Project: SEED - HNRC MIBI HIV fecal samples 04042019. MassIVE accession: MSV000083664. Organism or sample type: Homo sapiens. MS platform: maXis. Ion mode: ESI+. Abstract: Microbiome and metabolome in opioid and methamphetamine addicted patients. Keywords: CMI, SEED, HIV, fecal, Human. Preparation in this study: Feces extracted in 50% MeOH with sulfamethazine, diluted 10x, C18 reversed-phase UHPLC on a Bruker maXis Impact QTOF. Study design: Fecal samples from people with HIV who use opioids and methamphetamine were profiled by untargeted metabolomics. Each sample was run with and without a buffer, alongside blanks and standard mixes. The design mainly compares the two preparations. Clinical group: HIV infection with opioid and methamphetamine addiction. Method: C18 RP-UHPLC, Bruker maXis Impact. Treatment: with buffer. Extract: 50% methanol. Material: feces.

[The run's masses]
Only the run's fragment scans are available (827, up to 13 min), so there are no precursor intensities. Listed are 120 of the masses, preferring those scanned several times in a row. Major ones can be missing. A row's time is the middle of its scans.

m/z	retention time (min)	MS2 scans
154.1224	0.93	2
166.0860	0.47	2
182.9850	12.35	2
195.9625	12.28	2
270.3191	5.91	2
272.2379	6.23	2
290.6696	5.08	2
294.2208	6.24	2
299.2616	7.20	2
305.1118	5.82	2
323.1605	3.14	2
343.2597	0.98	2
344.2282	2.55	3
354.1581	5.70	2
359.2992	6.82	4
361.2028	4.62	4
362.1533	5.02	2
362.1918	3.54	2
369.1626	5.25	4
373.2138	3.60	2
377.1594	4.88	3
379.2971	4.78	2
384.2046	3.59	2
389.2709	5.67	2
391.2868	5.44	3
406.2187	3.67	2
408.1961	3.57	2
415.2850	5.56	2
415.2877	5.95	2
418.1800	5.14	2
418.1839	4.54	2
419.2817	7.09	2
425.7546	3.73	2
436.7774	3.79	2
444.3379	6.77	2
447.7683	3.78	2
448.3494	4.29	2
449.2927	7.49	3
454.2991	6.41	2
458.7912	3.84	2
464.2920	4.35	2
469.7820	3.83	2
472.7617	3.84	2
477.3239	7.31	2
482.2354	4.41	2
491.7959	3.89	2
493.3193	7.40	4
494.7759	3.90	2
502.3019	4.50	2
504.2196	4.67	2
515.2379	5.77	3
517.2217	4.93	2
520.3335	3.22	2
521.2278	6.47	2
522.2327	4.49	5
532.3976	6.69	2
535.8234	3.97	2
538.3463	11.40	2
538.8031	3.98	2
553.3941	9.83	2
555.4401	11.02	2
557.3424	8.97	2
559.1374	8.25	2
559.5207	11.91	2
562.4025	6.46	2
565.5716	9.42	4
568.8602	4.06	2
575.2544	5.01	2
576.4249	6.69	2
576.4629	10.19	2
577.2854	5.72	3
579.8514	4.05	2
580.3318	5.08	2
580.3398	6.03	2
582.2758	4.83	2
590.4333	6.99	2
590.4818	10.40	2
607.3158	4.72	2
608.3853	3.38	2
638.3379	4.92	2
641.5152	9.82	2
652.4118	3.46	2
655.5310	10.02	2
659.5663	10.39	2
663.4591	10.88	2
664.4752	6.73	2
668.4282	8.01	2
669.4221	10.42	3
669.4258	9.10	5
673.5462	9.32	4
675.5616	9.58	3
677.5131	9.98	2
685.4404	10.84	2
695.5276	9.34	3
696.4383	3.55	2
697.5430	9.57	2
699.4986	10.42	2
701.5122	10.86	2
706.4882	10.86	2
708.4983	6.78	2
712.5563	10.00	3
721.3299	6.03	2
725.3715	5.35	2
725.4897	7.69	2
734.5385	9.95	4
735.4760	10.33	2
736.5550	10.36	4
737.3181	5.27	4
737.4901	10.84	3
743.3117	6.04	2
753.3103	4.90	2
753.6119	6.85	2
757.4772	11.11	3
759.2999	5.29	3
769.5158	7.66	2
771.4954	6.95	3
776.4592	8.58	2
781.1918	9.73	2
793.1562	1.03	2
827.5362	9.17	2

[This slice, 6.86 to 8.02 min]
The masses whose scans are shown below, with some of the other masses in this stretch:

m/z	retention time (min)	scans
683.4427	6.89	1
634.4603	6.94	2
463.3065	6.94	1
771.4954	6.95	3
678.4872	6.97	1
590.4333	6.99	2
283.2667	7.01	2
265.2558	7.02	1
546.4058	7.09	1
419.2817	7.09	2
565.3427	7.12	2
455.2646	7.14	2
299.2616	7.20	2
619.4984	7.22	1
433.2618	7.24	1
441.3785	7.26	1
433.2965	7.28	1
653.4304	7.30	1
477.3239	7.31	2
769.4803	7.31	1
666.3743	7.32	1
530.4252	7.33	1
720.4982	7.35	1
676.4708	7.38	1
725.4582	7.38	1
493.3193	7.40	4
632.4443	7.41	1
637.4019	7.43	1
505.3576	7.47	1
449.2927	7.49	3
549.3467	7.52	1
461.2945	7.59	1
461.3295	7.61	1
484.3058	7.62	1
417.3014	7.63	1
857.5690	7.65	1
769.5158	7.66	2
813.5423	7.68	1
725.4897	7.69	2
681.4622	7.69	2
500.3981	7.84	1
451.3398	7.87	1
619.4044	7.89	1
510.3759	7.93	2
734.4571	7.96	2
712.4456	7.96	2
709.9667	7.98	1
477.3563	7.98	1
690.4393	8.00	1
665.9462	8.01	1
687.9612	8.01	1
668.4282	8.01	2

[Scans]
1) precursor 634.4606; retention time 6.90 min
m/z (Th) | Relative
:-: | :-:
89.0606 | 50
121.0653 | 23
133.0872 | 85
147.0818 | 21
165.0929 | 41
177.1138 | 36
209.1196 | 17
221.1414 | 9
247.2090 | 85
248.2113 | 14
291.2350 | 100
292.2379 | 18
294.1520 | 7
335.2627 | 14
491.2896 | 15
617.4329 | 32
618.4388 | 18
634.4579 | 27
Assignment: Tentative composition C33H64NO10+. A better scan would help confirm this.

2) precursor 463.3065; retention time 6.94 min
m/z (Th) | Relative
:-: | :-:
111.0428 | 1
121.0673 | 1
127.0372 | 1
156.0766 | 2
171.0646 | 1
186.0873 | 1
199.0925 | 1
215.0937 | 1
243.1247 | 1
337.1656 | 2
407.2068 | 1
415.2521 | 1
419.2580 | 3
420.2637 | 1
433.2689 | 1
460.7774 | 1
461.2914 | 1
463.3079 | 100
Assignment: Tentative composition C27H43O6+.

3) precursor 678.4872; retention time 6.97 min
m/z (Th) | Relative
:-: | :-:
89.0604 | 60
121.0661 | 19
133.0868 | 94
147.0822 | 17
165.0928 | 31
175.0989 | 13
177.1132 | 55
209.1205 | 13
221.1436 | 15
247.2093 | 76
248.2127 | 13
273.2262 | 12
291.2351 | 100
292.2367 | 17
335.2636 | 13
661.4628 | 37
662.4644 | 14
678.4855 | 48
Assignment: Tentative composition C35H68NO11+. A better scan would help confirm this.

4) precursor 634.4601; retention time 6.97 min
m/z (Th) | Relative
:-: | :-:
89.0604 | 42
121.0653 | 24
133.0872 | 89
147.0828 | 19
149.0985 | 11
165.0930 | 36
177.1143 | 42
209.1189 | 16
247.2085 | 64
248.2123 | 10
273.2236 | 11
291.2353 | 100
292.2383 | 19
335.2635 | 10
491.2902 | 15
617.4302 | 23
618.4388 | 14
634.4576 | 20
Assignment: Composition C33H64NO10+; not identified further. A better scan would help confirm this.

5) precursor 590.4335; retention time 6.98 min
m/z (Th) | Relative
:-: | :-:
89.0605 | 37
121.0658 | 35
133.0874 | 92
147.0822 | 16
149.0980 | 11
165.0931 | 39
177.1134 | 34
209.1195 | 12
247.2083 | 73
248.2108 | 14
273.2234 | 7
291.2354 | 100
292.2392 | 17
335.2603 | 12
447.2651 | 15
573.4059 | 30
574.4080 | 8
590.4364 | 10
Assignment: Tentative composition C31H60NO9+. A better scan would help confirm this. Much of the strong signal is not assigned to this ion.

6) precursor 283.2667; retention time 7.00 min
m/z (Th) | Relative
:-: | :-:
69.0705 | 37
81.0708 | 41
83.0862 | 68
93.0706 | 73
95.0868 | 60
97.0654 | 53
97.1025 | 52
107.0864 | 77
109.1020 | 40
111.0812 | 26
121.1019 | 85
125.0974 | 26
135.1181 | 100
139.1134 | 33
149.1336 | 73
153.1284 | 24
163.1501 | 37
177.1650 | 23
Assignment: Likely formula C18H34O2 ([M+H]+, ion C18H35O2+). Confidence 0.86.
Peaks:
  69.0705: C5H9+
  81.0708: C6H9+
  83.0862: C6H11+
  93.0706: C7H9+
  95.0868: C7H11+ (C11H24O2 lost)
  97.0654: C6H9O+ (C12H26O lost)
  97.1025: C7H13+ (C11H22O2 lost)
  107.0864: C8H11+
  109.1020: C8H13+ (C10H22O2 lost)
  111.0812: C7H11O+ (C11H24O lost)
  121.1019: C9H13+
  125.0974: C8H13O+ (C10H22O lost)
  135.1181: C10H15+
  149.1336: C11H17+
  153.1284: C10H17O+ (C8H18O lost)

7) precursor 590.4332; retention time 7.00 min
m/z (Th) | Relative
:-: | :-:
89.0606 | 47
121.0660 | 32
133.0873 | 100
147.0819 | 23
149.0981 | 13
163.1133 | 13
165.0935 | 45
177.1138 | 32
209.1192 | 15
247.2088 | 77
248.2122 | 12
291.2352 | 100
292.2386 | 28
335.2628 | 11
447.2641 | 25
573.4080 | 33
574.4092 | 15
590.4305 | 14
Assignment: Tentative composition C31H60NO9+. A better scan would help confirm this.

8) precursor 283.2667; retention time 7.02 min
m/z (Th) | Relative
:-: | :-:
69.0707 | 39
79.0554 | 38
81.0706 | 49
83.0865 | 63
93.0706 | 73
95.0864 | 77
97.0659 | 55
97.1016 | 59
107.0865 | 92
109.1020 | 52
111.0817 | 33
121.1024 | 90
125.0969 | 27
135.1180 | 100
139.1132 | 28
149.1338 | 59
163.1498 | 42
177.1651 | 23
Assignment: Likely formula C18H34O2 ([M+H]+, ion C18H35O2+). Confidence 0.86.
Peaks:
  69.0707: C5H9+
  79.0554: C6H7+
  81.0706: C6H9+
  83.0865: C6H11+
  93.0706: C7H9+
  95.0864: C7H11+ (C11H24O2 lost)
  97.0659: C6H9O+ (C12H26O lost)
  97.1016: C7H13+ (C11H22O2 lost)
  107.0865: C8H11+
  109.1020: C8H13+ (C10H22O2 lost)
  111.0817: C7H11O+ (C11H24O lost)
  121.1024: C9H13+
  125.0969: C8H13O+ (C10H22O lost)
  135.1180: C10H15+
  149.1338: C11H17+

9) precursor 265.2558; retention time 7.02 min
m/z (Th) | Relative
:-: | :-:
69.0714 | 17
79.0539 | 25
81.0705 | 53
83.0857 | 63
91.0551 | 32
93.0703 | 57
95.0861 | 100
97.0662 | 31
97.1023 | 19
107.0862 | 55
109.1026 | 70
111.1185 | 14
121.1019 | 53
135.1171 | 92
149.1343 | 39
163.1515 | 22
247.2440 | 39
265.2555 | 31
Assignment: Elutes with scan 6, and together they fit one molecule, C18H34O2, as [M+H]+ there and [M+H-H2O]+ here. The ion is then C18H33O+.
Peaks:
  69.0714: C5H9+ (C13H24O lost)
  79.0539: C6H7+ (C12H26O lost)
  81.0705: C6H9+ (C12H24O lost)
  83.0857: C6H11+ (C12H22O lost)
  91.0551: C7H7+
  93.0703: C7H9+ (C11H24O lost)
  95.0861: C7H11+ (C11H22O lost)
  97.0662: C6H9O+ (C12H24 lost)
  97.1023: C7H13+ (C11H20O lost)
  107.0862: C8H11+ (C10H22O lost)
  109.1026: C8H13+ (C10H20O lost)
  121.1019: C9H13+ (C9H20O lost)
  135.1171: C10H15+ (C8H18O lost)
  247.2440: C18H31+ (H2O lost)

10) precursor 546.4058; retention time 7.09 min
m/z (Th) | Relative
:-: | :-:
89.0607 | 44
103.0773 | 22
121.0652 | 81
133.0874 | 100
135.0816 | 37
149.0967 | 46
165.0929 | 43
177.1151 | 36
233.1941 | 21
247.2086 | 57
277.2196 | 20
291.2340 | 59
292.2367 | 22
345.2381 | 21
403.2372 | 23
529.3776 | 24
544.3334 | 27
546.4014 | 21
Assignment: Composition C29H56NO8+; not identified further. Confidence 1.00.
Peaks:
  121.0652: C8H9O+
  135.0816: C9H11O+
  149.0967: C10H13O+
  291.2340: C19H31O2+
  529.3776: C29H53O8+ (NH3 lost)
  546.4014: precursor

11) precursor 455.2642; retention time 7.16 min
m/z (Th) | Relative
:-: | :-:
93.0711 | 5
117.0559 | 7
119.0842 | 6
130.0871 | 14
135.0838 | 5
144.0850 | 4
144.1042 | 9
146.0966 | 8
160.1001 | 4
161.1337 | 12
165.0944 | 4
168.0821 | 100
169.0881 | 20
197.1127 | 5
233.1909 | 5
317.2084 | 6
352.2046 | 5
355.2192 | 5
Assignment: Fragments with one fitting formula: 146.0966 C10H12N+, 93.0711 C7H9+.

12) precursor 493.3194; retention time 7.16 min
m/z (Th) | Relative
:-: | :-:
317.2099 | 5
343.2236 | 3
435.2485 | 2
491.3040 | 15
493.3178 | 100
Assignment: Tentative composition C26H46NaO7+. Another ion of the same compound would help confirm this.

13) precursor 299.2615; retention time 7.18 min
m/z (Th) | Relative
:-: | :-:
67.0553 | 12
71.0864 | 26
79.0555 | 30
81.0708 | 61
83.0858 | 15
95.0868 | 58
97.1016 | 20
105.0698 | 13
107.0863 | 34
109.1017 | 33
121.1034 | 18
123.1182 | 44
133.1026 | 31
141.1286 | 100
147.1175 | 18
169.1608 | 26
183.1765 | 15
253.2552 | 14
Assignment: [M+H]+ of C18H34O3; best candidate, uncertain: 10-Oxooctadecanoic acid, CCCCCCCCC(=O)CCCCCCCCC(=O)O. Confidence 0.65. Class: Fatty Acyls.
Structure candidates for C18H34O3 [M+H]+, most likely first:
  10-Oxooctadecanoic acid, CCCCCCCCC(=O)CCCCCCCCC(=O)O, p=65%
  not listed, p=35%
Peaks:
  67.0553: C5H7+
  71.0864: C5H11+
  79.0555: C6H7+
  81.0708: C6H9+
  83.0858: C6H11+
  95.0868: C7H11+
  97.1016: C7H13+
  105.0698: C8H9+
  107.0863: C8H11+
  109.1017: C8H13+ (C10H22O3 lost)
  123.1182: C9H15+ (C9H20O3 lost)
  133.1026: C10H13+
  141.1286: C9H17O+ (C9H18O2 lost)
  147.1175: C11H15+

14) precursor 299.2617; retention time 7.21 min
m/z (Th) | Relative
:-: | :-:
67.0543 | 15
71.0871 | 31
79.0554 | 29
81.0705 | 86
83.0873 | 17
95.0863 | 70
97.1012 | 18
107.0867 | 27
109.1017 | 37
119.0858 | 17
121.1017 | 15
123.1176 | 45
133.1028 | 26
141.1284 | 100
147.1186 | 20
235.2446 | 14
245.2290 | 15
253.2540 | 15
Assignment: [M+H]+ of C18H34O3; best candidate, uncertain: 10-Oxooctadecanoic acid, CCCCCCCCC(=O)CCCCCCCCC(=O)O. Confidence 0.65.
Structure candidates for C18H34O3 [M+H]+, most likely first:
  10-Oxooctadecanoic acid, CCCCCCCCC(=O)CCCCCCCCC(=O)O, p=65%
  not listed, p=35%
Peaks:
  67.0543: C5H7+
  71.0871: C5H11+
  79.0554: C6H7+
  81.0705: C6H9+
  95.0863: C7H11+
  97.1012: C7H13+
  107.0867: C8H11+
  109.1017: C8H13+ (C10H22O3 lost)
  119.0858: C9H11+
  121.1017: C9H13+
  123.1176: C9H15+ (C9H20O3 lost)
  141.1284: C9H17O+ (C9H18O2 lost)
  253.2540: C17H33O+ (CH2O2 lost)

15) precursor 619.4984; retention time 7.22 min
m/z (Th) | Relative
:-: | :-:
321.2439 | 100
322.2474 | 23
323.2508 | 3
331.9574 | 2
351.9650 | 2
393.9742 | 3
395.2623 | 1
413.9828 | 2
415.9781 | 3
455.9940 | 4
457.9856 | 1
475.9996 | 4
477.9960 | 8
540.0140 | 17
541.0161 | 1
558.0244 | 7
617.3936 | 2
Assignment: Elutes with scan 13, and together they fit one molecule, C18H34O3, as [M+H]+ there and [2M+Na]+ here. That would make the ion C36H68NaO6+.
Peaks:
  321.2439: C20H33O3+

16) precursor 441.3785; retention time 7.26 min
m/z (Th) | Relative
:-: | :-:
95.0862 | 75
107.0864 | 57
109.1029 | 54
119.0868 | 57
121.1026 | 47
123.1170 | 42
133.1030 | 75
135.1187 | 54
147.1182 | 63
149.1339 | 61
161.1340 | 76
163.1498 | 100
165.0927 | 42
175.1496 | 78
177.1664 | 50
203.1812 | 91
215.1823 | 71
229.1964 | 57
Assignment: Composition C30H49O2+; not identified further.

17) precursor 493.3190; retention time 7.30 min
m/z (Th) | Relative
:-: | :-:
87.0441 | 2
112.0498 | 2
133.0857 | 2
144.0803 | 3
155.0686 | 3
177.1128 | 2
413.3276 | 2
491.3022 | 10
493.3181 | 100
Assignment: Tentative composition C26H46NaO7+. Another ion of the same compound would help confirm this.

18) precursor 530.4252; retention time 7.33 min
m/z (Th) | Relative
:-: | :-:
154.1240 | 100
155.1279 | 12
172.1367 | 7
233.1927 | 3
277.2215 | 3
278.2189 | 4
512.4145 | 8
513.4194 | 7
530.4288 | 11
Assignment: [M+H]+ of C33H55NO4, probably CC(CCC(=O)NCC1(CC(=O)O)CCCCC1)C1CCC2C3CCC4CC(O)CCC4(C)C3CCC12C. Confidence 0.73. Class: Steroids and steroid derivatives.
Structure candidates for C33H55NO4 [M+H]+, most likely first:
  CC(CCC(=O)NCC1(CC(=O)O)CCCCC1)C1CCC2C3CCC4CC(O)CCC4(C)C3CCC12C, p=73%
  not listed, p=27%
Peaks:
  154.1240: C9H16NO+

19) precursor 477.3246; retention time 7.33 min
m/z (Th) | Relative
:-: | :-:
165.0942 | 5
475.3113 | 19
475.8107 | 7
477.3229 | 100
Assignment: Tentative composition C26H46NaO6+. Another ion of the same compound would help confirm this.

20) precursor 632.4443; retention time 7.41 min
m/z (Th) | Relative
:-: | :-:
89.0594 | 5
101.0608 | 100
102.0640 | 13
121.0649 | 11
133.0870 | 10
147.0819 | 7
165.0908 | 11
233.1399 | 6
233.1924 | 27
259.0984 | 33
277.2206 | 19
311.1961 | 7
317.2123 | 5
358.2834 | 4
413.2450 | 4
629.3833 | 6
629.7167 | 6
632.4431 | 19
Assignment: Composition C33H62NO10+; not identified further. Confidence 0.99.
Peaks:
  89.0594: C4H9O2+
  101.0608: C5H9O2+
  121.0649: C8H9O+
  133.0870: C6H13O3+
  147.0819: C10H11O+
  165.0908: C10H13O2+
  233.1399: C11H21O5+
  317.2123: C20H29O3+
  632.4431: precursor

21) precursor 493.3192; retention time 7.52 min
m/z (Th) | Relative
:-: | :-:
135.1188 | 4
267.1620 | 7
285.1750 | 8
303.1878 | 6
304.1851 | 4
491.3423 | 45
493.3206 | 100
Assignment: Tentative composition C29H46KN2O2+. Another ion of the same compound would help confirm this.

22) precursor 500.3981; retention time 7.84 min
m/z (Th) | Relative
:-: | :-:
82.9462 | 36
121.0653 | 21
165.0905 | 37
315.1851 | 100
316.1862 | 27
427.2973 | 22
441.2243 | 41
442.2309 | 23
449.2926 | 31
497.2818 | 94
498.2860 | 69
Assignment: Tentative composition C28H54NO6+. A better scan would help confirm this. Much of the strong signal is not assigned to this ion.

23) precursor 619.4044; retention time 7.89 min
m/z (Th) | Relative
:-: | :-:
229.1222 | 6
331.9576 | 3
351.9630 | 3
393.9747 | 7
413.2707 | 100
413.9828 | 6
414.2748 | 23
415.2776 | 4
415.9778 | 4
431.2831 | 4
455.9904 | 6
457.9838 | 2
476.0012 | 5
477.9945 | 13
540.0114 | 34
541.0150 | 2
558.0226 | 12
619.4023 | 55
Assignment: Tentative composition C39H55O6+. This spectrum alone may not be enough to confirm it. Confidence 0.57.
Structure candidates for C39H54O6 [M+H]+, most likely first:
  3-O-cis-Coumaroylmaslinic acid, CC1(C)CCC2(C(=O)O)CCC3(C)C(=CCC4C5(C)CC(O)C(OC(=O)C=Cc6ccc(O)cc6)C(C)(C)C5CCC43C)C2C1, p=7%
  CC1CCC2(C(=O)O)CCC3(C)C(=CCC4C5(C)CC(O)C(OC(=O)C=Cc6ccc(O)cc6)C(C)(C)C5CCC43C)C2C1C, p=4%
  not listed, p=89%
Peaks:
  229.1222: C15H17O2+
  413.2707: C26H37O4+
  619.4023: precursor

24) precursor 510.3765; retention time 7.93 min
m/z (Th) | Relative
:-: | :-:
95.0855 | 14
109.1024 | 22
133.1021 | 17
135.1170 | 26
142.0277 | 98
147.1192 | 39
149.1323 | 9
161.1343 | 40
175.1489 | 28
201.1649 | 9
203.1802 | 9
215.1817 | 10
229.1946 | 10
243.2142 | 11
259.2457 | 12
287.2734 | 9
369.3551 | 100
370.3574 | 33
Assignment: [M+H]+ of C29H52NO4P; probably CC(C)CCCC(C)C1CCC2C3CC=C4CC(OP(=O)(O)OCCN)CCC4(C)C3CCC12C or a near isomer. Confidence 0.73. Class: Steroids and steroid derivatives.
Structure candidates for C29H52NO4P [M+H]+, most likely first:
  CC(C)CCCC(C)C1CCC2C3CC=C4CC(OP(=O)(O)OCCN)CCC4(C)C3CCC12C, p=34%
  not listed, p=66%
Peaks:
  95.0855: C7H11+
  109.1024: C8H13+
  133.1021: C10H13+
  135.1170: C10H15+
  149.1323: C11H17+
  175.1489: C13H19+
  201.1649: C15H21+
  203.1802: C15H23+
  229.1946: C17H25+
  287.2734: C21H35+

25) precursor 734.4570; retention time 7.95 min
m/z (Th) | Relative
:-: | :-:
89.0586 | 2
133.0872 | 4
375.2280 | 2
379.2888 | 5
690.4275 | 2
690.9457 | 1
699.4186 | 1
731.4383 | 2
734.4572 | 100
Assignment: Precursor loses H2O + NH3 to 699.4186. Fragments with one fitting formula: 89.0586 C4H9O2+.

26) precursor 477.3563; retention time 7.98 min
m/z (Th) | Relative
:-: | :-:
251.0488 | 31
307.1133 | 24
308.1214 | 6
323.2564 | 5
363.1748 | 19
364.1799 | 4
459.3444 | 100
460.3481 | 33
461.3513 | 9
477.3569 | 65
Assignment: Tentative formulas, best first: C27H50NaO5+, score 0.12. Precursor loses H2O to 459.3444.

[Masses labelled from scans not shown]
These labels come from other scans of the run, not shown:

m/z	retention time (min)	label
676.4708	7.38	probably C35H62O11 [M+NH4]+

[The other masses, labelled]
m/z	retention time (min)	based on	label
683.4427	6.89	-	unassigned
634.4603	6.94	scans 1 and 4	tentatively C33H64NO10+
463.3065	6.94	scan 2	tentatively C27H43O6+
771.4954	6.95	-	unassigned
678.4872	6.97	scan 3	tentatively C35H68NO11+
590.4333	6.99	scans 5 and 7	tentatively C31H60NO9+ (the spectrum may be mixed)
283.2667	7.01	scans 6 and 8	probably C18H34O2 [M+H]+
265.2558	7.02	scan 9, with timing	probably [M+H-H2O]+ of the molecule that gives 283.2667 (C18H34O2)
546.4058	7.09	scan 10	C29H56NO8+
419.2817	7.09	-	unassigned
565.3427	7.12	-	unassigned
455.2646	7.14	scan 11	unassigned
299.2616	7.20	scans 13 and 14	tentatively 10-Oxooctadecanoic acid, C18H34O3 [M+H]+
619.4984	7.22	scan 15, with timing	probably [2M+Na]+ of the molecule that gives 299.2616 (tentatively 10-Oxooctadecanoic acid)
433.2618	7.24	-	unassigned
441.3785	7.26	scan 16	probably C30H49O2+
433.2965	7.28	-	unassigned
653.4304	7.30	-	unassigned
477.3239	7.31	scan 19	tentatively C26H46NaO6+
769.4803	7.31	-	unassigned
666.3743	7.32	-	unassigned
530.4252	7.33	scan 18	likely CC(CCC(=O)NCC1(CC(=O)O)CCCCC1)C1CCC2C3CCC4CC(O)CCC4(C)C3CCC12C, C33H55NO4 [M+H]+
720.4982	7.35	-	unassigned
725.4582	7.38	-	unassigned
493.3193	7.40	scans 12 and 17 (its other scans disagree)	tentatively C26H46NaO7+
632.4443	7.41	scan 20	C33H62NO10+
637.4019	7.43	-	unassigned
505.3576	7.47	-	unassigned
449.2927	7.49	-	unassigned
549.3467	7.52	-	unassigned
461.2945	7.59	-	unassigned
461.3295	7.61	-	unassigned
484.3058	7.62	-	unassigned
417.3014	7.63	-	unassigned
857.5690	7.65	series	probably a PEG-type polymer or detergent, one of a series with steps of C2H4O
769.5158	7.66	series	probably a PEG-type polymer or detergent, one of a series with steps of C2H4O
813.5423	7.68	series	probably a PEG-type polymer or detergent, one of a series with steps of C2H4O
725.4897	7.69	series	probably a PEG-type polymer or detergent, one of a series with steps of C2H4O
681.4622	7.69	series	probably a PEG-type polymer or detergent, one of a series with steps of C2H4O
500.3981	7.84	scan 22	tentatively C28H54NO6+ (the spectrum may be mixed)
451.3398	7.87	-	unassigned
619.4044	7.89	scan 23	tentatively C39H55O6+
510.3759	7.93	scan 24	likely CC(C)CCCC(C)C1CCC2C3CC=C4CC(OP(=O)(O)OCCN)CCC4(C)C3CCC12C or an isomer, C29H52NO4P [M+H]+
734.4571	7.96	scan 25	unassigned
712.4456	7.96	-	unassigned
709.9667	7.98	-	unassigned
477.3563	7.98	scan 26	unassigned
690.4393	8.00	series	probably a PEG-type polymer or detergent, one of a series with steps of C2H4O
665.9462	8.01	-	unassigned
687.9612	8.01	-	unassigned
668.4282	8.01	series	probably a PEG-type polymer or detergent, one of a series with steps of C2H4O

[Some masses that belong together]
- At 7.01 min, 2 masses probably come from one molecule, C18H34O2: 283.2667 [M+H]+ and 265.2558 [M+H-H2O]+.
- At 7.20 min, 2 masses probably come from one molecule, tentatively 10-Oxooctadecanoic acid (C18H34O3): 299.2616 [M+H]+ and 619.4984 [2M+Na]+.